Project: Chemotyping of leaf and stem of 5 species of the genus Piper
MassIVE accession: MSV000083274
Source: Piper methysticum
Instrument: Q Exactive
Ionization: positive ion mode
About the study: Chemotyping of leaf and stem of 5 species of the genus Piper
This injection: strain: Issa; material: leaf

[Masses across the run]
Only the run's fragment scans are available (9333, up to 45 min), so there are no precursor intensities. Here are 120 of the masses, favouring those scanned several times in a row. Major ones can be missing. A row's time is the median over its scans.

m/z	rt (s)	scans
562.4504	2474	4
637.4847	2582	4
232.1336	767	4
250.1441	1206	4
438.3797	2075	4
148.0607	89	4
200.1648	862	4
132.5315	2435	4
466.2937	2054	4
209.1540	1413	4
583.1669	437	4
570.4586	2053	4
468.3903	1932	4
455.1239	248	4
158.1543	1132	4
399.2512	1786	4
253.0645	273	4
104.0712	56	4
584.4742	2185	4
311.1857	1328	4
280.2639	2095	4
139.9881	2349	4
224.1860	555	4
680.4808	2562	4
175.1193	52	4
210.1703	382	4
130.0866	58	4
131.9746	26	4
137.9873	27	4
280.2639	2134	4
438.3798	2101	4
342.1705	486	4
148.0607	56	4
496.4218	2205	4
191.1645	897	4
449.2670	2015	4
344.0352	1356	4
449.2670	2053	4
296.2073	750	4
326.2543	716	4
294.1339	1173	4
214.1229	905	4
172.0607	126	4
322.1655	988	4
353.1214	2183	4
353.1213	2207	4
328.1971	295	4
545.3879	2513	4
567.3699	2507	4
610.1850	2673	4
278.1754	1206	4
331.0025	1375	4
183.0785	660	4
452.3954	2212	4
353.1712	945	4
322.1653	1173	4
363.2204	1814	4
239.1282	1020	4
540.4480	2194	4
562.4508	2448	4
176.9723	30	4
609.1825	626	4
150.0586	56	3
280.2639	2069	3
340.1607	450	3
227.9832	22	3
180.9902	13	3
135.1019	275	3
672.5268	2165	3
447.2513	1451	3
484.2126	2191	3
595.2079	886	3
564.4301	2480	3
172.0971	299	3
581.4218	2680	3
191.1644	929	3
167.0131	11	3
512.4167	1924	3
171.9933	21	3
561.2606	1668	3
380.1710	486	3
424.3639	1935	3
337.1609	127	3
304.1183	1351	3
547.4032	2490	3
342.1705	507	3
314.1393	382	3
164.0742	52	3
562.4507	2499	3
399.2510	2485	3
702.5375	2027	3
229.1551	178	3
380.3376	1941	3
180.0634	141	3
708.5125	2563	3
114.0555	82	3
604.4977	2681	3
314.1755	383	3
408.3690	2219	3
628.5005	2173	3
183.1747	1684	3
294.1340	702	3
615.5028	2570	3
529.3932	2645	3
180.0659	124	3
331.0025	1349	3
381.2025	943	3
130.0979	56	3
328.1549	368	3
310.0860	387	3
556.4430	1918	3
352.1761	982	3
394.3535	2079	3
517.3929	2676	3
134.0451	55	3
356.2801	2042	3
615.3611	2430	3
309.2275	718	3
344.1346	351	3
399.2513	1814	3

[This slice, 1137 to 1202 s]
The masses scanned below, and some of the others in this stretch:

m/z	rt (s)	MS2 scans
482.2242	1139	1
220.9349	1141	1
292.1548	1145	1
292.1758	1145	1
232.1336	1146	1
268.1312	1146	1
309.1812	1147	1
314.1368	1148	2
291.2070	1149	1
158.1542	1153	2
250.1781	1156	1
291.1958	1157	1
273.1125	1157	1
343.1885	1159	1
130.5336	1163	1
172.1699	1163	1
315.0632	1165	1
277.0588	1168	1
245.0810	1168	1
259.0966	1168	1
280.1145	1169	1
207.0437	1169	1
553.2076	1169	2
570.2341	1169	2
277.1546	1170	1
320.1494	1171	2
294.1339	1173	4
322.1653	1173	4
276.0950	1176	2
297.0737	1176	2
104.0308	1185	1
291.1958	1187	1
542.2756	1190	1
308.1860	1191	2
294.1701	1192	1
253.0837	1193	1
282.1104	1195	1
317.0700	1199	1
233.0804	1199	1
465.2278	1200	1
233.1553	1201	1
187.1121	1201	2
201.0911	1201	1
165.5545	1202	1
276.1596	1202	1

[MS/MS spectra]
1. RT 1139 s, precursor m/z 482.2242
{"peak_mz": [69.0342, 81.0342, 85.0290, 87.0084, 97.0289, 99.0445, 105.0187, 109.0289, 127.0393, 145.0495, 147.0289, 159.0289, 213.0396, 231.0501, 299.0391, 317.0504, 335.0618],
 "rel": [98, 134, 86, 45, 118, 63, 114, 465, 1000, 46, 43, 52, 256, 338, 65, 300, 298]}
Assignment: Ion C20H36NO12+, likely [M+NH4]+ of C20H32O12; structure open.
Peak assignments:
231.0501 = C9H11O7+
213.0396 = C9H9O6+
159.0289 = C6H7O5+
147.0289 = C5H7O5+
145.0495 = C6H9O4+
127.0393 = C6H7O3+
109.0289 = C6H5O2+
105.0187 = C3H5O4+
99.0445 = C5H7O2+
97.0289 = C5H5O2+
87.0084 = C3H3O3+
85.0290 = C4H5O2+
81.0342 = C5H5O+
69.0342 = C4H5O+

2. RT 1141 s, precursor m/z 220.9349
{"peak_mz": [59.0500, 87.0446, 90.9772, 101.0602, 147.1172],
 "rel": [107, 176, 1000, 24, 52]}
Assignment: No annotation.

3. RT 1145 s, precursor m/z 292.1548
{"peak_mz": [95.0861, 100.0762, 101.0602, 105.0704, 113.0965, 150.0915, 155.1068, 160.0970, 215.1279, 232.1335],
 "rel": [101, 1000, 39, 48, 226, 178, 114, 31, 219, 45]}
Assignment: Composition C16H22NO4+; not identified further.
Peak assignments:
232.1335 = C14H18NO2+
215.1279 = C11H19O4+
155.1068 = C9H15O2+
150.0915 = C9H12NO+
113.0965 = C7H13O+
105.0704 = C8H9+
100.0762 = C5H10NO+
95.0861 = C7H11+

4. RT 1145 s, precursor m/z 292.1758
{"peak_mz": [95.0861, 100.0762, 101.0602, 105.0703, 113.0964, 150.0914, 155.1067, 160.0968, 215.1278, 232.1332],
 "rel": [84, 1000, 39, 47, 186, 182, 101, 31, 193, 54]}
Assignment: Best ion formula, uncertain: C13H26NO6+. This scan alone may not settle the call.
Peak assignments:
215.1278 = C11H19O4+
155.1067 = C9H15O2+
150.0914 = C9H12NO+
113.0964 = C7H13O+
105.0703 = C8H9+
95.0861 = C7H11+

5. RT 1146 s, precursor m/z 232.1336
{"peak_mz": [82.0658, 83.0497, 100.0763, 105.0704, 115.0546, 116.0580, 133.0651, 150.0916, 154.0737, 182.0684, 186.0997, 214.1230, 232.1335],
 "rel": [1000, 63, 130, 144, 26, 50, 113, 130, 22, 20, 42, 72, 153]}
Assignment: Ion C14H18NO2+, likely [M+H]+ of C14H17NO2; structure open.
Peak assignments:
232.1335 = precursor
214.1230 = C14H16NO+
150.0916 = C9H12NO+
133.0651 = C9H9O+
105.0704 = C8H9+
100.0763 = C5H10NO+
83.0497 = C5H7O+
82.0658 = C5H8N+

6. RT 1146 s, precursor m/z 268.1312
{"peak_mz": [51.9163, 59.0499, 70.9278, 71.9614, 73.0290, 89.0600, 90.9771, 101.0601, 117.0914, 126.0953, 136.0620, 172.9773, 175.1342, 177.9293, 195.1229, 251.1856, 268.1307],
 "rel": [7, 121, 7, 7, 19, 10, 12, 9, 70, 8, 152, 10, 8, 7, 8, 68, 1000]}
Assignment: Low-mass fragments fit 136.0620 C5H6N5+, 117.0914 C6H13O2+, 101.0601 C5H9O2+, 89.0600 C4H9O2+.

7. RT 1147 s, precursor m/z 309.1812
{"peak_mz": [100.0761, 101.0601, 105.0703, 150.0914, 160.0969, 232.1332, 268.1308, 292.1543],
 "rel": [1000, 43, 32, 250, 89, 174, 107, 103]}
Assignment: Best ion formula, uncertain: C16H25N2O4+.
Peak assignments:
292.1543 = C16H22NO4+
232.1332 = C14H18NO2+
160.0969 = C7H14NO3+
150.0914 = C9H12NO+
101.0601 = C5H9O2+
100.0761 = C5H10NO+

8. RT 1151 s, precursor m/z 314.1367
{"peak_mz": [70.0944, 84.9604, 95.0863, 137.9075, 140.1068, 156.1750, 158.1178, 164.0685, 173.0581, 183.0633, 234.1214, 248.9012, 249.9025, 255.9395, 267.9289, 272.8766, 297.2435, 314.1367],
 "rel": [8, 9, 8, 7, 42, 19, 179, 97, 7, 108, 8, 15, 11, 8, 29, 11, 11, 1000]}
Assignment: Best ion formula, uncertain: C16H21NNaO4+. This ion alone may not settle the call.
Peak assignments:
314.1367 = precursor
183.0633 = C7H12NaO4+
173.0581 = C9H10NaO2+
164.0685 = C7H11NNaO2+
158.1178 = C8H16NO2+
140.1068 = C8H14NO+
95.0863 = C7H11+

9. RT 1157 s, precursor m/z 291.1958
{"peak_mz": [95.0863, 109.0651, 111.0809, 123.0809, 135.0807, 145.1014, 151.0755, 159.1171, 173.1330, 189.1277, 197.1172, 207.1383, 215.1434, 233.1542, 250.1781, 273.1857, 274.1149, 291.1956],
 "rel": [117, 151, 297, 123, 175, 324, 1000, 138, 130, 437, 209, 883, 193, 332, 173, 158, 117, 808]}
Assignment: Composition C18H27O3+; not identified further.
Peak assignments:
291.1956 = precursor
273.1857 = C18H25O2+
233.1542 = C15H21O2+
215.1434 = C15H19O+
207.1383 = C13H19O2+
197.1172 = C11H17O3+
189.1277 = C13H17O+
173.1330 = C13H17+
159.1171 = C12H15+
151.0755 = C9H11O2+
145.1014 = C11H13+
135.0807 = C9H11O+
123.0809 = C8H11O+
111.0809 = C7H11O+
109.0651 = C7H9O+
95.0863 = C7H11+

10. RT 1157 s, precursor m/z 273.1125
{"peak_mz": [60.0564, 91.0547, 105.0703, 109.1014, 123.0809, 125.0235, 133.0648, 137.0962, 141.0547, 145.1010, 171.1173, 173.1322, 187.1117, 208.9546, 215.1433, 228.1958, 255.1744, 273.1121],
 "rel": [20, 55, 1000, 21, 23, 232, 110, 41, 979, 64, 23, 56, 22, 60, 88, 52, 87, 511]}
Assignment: Ion C16H17O4+, likely [M+H]+ of C16H16O4; structure open.
Peak assignments:
273.1121 = precursor
173.1322 = C13H17+
145.1010 = C11H13+
141.0547 = C7H9O3+
137.0962 = C9H13O+
133.0648 = C9H9O+
125.0235 = C6H5O3+
105.0703 = C8H9+
91.0547 = C7H7+
Possible structures for C16H16O4 [M+H]+ (probability):
COc1cc(CC(=O)CCc2ccccc2)oc(=O)c1 (in silico) (0.13)
2',6'-dihydroxy-4'-methoxydihydrochalcone, COc1cc(O)c(C(=O)CCc2ccccc2)c(O)c1 (0.09)
3'-Methyl-2',4',6'-trihydroxydihydrochalcone, Cc1c(O)cc(O)c(C(=O)CCc2ccccc2)c1O (0.03)
something else (0.75)

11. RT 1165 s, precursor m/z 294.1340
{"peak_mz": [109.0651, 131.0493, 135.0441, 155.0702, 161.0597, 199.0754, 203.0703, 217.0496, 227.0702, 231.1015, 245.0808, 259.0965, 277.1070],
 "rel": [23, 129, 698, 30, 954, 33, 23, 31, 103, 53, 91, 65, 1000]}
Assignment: Level 3: C15H16O5 | [M+NH4]+ | 7,8-dihydromethysticin or isomer | COC1=CC(=O)OC(CCc2ccc3c(c2)OCO3)C1. Compound class: Kavalactones.
Peak assignments:
277.1070 = C15H17O5+
259.0965 = C15H15O4+
245.0808 = C14H13O4+
231.1015 = C14H15O3+
227.0702 = C14H11O3+
217.0496 = C12H9O4+
203.0703 = C12H11O3+
199.0754 = C13H11O2+
161.0597 = C10H9O2+
155.0702 = C8H11O3+
135.0441 = C8H7O2+
131.0493 = C9H7O+
109.0651 = C7H9O+

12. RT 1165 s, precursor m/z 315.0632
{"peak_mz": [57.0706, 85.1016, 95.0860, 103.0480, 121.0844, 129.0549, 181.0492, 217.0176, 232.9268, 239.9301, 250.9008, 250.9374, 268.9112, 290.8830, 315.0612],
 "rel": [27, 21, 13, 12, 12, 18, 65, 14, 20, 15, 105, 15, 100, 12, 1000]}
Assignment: Low-mass fragments fit 129.0549 C6H9O3+, 95.0860 C7H11+, 85.1016 C6H13+.

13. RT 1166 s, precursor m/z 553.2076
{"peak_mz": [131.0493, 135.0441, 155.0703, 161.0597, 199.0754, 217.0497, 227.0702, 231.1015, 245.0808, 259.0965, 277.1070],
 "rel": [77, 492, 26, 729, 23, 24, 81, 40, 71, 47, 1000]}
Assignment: Comes out with scan 11, and the two masses fit one molecule, C15H16O5, as [M+NH4]+ there and [2M+H]+ here. So this ion is probably C30H33O10+.
Peak assignments:
277.1070 = C15H17O5+
259.0965 = C15H15O4+
245.0808 = C14H13O4+
227.0702 = C14H11O3+
161.0597 = C10H9O2+
135.0441 = C8H7O2+
131.0493 = C9H7O+

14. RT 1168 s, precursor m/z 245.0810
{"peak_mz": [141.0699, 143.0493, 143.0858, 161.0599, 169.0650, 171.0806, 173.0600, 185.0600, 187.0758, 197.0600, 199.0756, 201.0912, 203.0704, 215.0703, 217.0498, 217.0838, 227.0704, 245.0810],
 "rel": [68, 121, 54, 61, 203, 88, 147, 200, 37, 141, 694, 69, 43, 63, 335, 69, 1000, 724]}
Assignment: Ion C14H13O4+, likely [M+H]+ of C14H12O4; structure open.
Peak assignments:
245.0810 = precursor
227.0704 = C14H11O3+
217.0498 = C12H9O4+
215.0703 = C13H11O3+
203.0704 = C12H11O3+
201.0912 = C13H13O2+
199.0756 = C13H11O2+
197.0600 = C13H9O2+
185.0600 = C12H9O2+
173.0600 = C11H9O2+
171.0806 = C12H11O+
169.0650 = C12H9O+
161.0599 = C10H9O2+
143.0858 = C11H11+
143.0493 = C10H7O+
141.0699 = C11H9+

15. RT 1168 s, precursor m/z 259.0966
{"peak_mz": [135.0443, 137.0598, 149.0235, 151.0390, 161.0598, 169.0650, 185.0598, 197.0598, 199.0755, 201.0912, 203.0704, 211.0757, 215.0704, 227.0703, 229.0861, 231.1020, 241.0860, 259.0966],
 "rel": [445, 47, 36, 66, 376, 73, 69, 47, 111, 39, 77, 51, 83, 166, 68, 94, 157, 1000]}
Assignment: Level 3: related to the [M+H-H2O]+ ion of Dihydrokavain, COC1=CC(=O)OC(CCc2ccccc2)C1, with +CO2 (+43.9898 Da). That gives C15H15O4+. Suggests a carboxyl group added. Treat the relationship as a lead only.
Peak assignments:
259.0966 = precursor
241.0860 = C15H13O3+
231.1020 = C14H15O3+
229.0861 = C14H13O3+
227.0703 = C14H11O3+
215.0704 = C13H11O3+
211.0757 = C14H11O2+
203.0704 = C12H11O3+
199.0755 = C13H11O2+
197.0598 = C13H9O2+
185.0598 = C12H9O2+
161.0598 = C10H9O2+
151.0390 = C8H7O3+
149.0235 = C8H5O3+
137.0598 = C8H9O2+
135.0443 = C8H7O2+

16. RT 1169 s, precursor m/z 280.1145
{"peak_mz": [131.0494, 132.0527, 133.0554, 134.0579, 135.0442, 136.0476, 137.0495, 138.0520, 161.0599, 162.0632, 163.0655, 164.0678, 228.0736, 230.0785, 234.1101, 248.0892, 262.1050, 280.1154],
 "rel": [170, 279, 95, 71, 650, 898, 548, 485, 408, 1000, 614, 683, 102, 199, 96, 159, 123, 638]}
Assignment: Neutral losses: H2O to 262.1050, CH4O to 248.0892.

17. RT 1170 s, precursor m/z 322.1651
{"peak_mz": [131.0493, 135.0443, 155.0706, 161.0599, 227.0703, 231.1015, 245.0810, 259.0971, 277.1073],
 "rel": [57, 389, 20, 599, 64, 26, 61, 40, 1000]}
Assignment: Composition C17H24NO5+; not identified further.
Peak assignments:
277.1073 = C15H17O5+
245.0810 = C14H13O4+
227.0703 = C14H11O3+
161.0599 = C10H9O2+
135.0443 = C8H7O2+
131.0493 = C9H7O+

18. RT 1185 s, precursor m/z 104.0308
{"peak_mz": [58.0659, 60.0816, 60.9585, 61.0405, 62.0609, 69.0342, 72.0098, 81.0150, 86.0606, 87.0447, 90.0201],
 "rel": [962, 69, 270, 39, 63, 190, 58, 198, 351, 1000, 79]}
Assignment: No annotation.

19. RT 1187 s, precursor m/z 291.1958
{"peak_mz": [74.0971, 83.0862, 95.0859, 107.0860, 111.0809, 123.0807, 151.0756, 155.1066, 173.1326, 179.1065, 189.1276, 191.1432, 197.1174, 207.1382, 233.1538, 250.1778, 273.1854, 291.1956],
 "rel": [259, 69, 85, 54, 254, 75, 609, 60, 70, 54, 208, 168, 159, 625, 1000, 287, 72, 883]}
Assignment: Composition C18H27O3+; not identified further.
Peak assignments:
291.1956 = precursor
273.1854 = C18H25O2+
233.1538 = C15H21O2+
207.1382 = C13H19O2+
197.1174 = C11H17O3+
191.1432 = C13H19O+
189.1276 = C13H17O+
179.1065 = C11H15O2+
173.1326 = C13H17+
155.1066 = C9H15O2+
151.0756 = C9H11O2+
123.0807 = C8H11O+
111.0809 = C7H11O+
107.0860 = C8H11+
95.0859 = C7H11+
83.0862 = C6H11+

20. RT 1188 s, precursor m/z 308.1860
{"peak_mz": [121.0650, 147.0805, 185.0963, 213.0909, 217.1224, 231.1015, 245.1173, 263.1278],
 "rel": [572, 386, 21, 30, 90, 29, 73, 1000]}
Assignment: Composition C17H26NO4+; not identified further.
Peak assignments:
263.1278 = C15H19O4+
245.1173 = C15H17O3+
217.1224 = C14H17O2+
147.0805 = C10H11O+
121.0650 = C8H9O+

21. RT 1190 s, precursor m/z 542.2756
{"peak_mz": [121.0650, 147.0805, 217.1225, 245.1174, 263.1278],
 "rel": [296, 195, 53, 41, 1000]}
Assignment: Best ion formula, uncertain: C30H40NO8+.
Peak assignments:
263.1278 = C15H19O4+
245.1174 = C15H17O3+
217.1225 = C14H17O2+
147.0805 = C10H11O+
121.0650 = C8H9O+

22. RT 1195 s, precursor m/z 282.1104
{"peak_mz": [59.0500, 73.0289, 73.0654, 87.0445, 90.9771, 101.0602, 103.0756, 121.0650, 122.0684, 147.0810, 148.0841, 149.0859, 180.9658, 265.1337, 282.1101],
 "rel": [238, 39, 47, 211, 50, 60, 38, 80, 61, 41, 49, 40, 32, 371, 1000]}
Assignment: Best ion formula, uncertain: C15H17NNaO3+. This ion alone may not settle the call.
Peak assignments:
282.1101 = precursor
147.0810 = C10H11O+
121.0650 = C8H9O+
103.0756 = C5H11O2+
101.0602 = C5H9O2+
87.0445 = C4H7O2+
73.0654 = C4H9O+
73.0289 = C3H5O2+
59.0500 = C3H7O+

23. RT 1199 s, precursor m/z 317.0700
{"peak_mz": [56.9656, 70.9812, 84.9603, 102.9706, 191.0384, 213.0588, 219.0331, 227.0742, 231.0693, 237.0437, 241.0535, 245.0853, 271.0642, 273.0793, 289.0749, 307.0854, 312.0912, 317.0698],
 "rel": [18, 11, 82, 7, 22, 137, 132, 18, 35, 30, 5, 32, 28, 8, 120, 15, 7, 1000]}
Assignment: Likely calcium adduct ion: CaC15H17O5+.

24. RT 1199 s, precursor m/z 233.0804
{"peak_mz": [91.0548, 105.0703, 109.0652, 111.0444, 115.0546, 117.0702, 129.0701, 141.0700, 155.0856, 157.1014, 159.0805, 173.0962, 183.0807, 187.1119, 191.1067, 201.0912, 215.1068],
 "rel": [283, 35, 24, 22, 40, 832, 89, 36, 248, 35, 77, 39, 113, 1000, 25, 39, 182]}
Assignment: Low-mass fragments fit 155.0856 C12H11+, 129.0701 C10H9+, 117.0702 C9H9+, 91.0548 C7H7+.

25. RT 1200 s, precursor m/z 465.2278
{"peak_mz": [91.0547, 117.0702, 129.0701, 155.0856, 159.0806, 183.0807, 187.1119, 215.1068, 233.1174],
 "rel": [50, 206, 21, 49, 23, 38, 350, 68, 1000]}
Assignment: Composition C28H33O6+; not identified further.
Peak assignments:
233.1174 = C14H17O3+
215.1068 = C14H15O2+
187.1119 = C13H15O+
155.0856 = C12H11+
117.0702 = C9H9+
91.0547 = C7H7+

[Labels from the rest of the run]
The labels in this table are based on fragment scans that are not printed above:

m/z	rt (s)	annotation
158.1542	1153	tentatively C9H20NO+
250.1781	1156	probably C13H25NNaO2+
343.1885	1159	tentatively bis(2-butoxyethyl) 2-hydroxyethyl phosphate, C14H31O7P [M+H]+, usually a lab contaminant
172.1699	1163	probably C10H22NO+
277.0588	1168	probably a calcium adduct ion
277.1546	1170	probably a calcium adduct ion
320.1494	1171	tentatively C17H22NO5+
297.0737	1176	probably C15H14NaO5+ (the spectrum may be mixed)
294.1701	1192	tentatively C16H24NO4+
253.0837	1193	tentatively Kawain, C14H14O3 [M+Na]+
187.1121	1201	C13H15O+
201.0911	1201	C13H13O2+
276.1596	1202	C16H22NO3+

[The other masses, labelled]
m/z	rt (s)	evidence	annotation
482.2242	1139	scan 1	probably C20H32O12 [M+NH4]+
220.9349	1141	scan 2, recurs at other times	unassigned (perhaps background, or a peak's tail)
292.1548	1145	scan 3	C16H22NO4+
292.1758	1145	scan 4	tentatively C13H26NO6+
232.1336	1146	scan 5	probably C14H17NO2 [M+H]+
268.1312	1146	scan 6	unassigned
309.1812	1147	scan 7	tentatively C16H25N2O4+
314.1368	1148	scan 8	tentatively C16H21NNaO4+
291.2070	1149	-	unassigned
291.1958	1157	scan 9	C18H27O3+
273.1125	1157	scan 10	probably C16H16O4 [M+H]+
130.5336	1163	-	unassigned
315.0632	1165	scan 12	unassigned
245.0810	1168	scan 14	probably C14H12O4 [M+H]+
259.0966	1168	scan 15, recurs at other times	C15H15O4+ (perhaps background, or a peak's tail)
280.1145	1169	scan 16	unassigned
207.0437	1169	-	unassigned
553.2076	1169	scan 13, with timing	probably [2M+H]+ of the molecule that gives 294.1339 (tentatively 7,8-dihydromethysticin or an isomer)
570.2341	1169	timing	probably [2M+NH4]+ of the molecule that gives 294.1339 (tentatively 7,8-dihydromethysticin or an isomer)
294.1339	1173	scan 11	tentatively 7,8-dihydromethysticin or an isomer, C15H16O5 [M+NH4]+
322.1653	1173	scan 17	C17H24NO5+
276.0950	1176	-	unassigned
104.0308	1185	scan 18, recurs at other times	unassigned (perhaps background, or a peak's tail)
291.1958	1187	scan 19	C18H27O3+
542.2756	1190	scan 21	tentatively C30H40NO8+
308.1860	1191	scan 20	C17H26NO4+
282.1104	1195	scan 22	tentatively C15H17NNaO3+
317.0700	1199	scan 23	probably a calcium adduct ion
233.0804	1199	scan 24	unassigned
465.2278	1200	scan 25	C28H33O6+
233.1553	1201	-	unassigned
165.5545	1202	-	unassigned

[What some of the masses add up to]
- At 1173 s, 3 masses probably come from one molecule, tentatively 7,8-dihydromethysticin or an isomer (C15H16O5): 294.1339 [M+NH4]+, 553.2076 [2M+H]+ and 570.2341 [2M+NH4]+.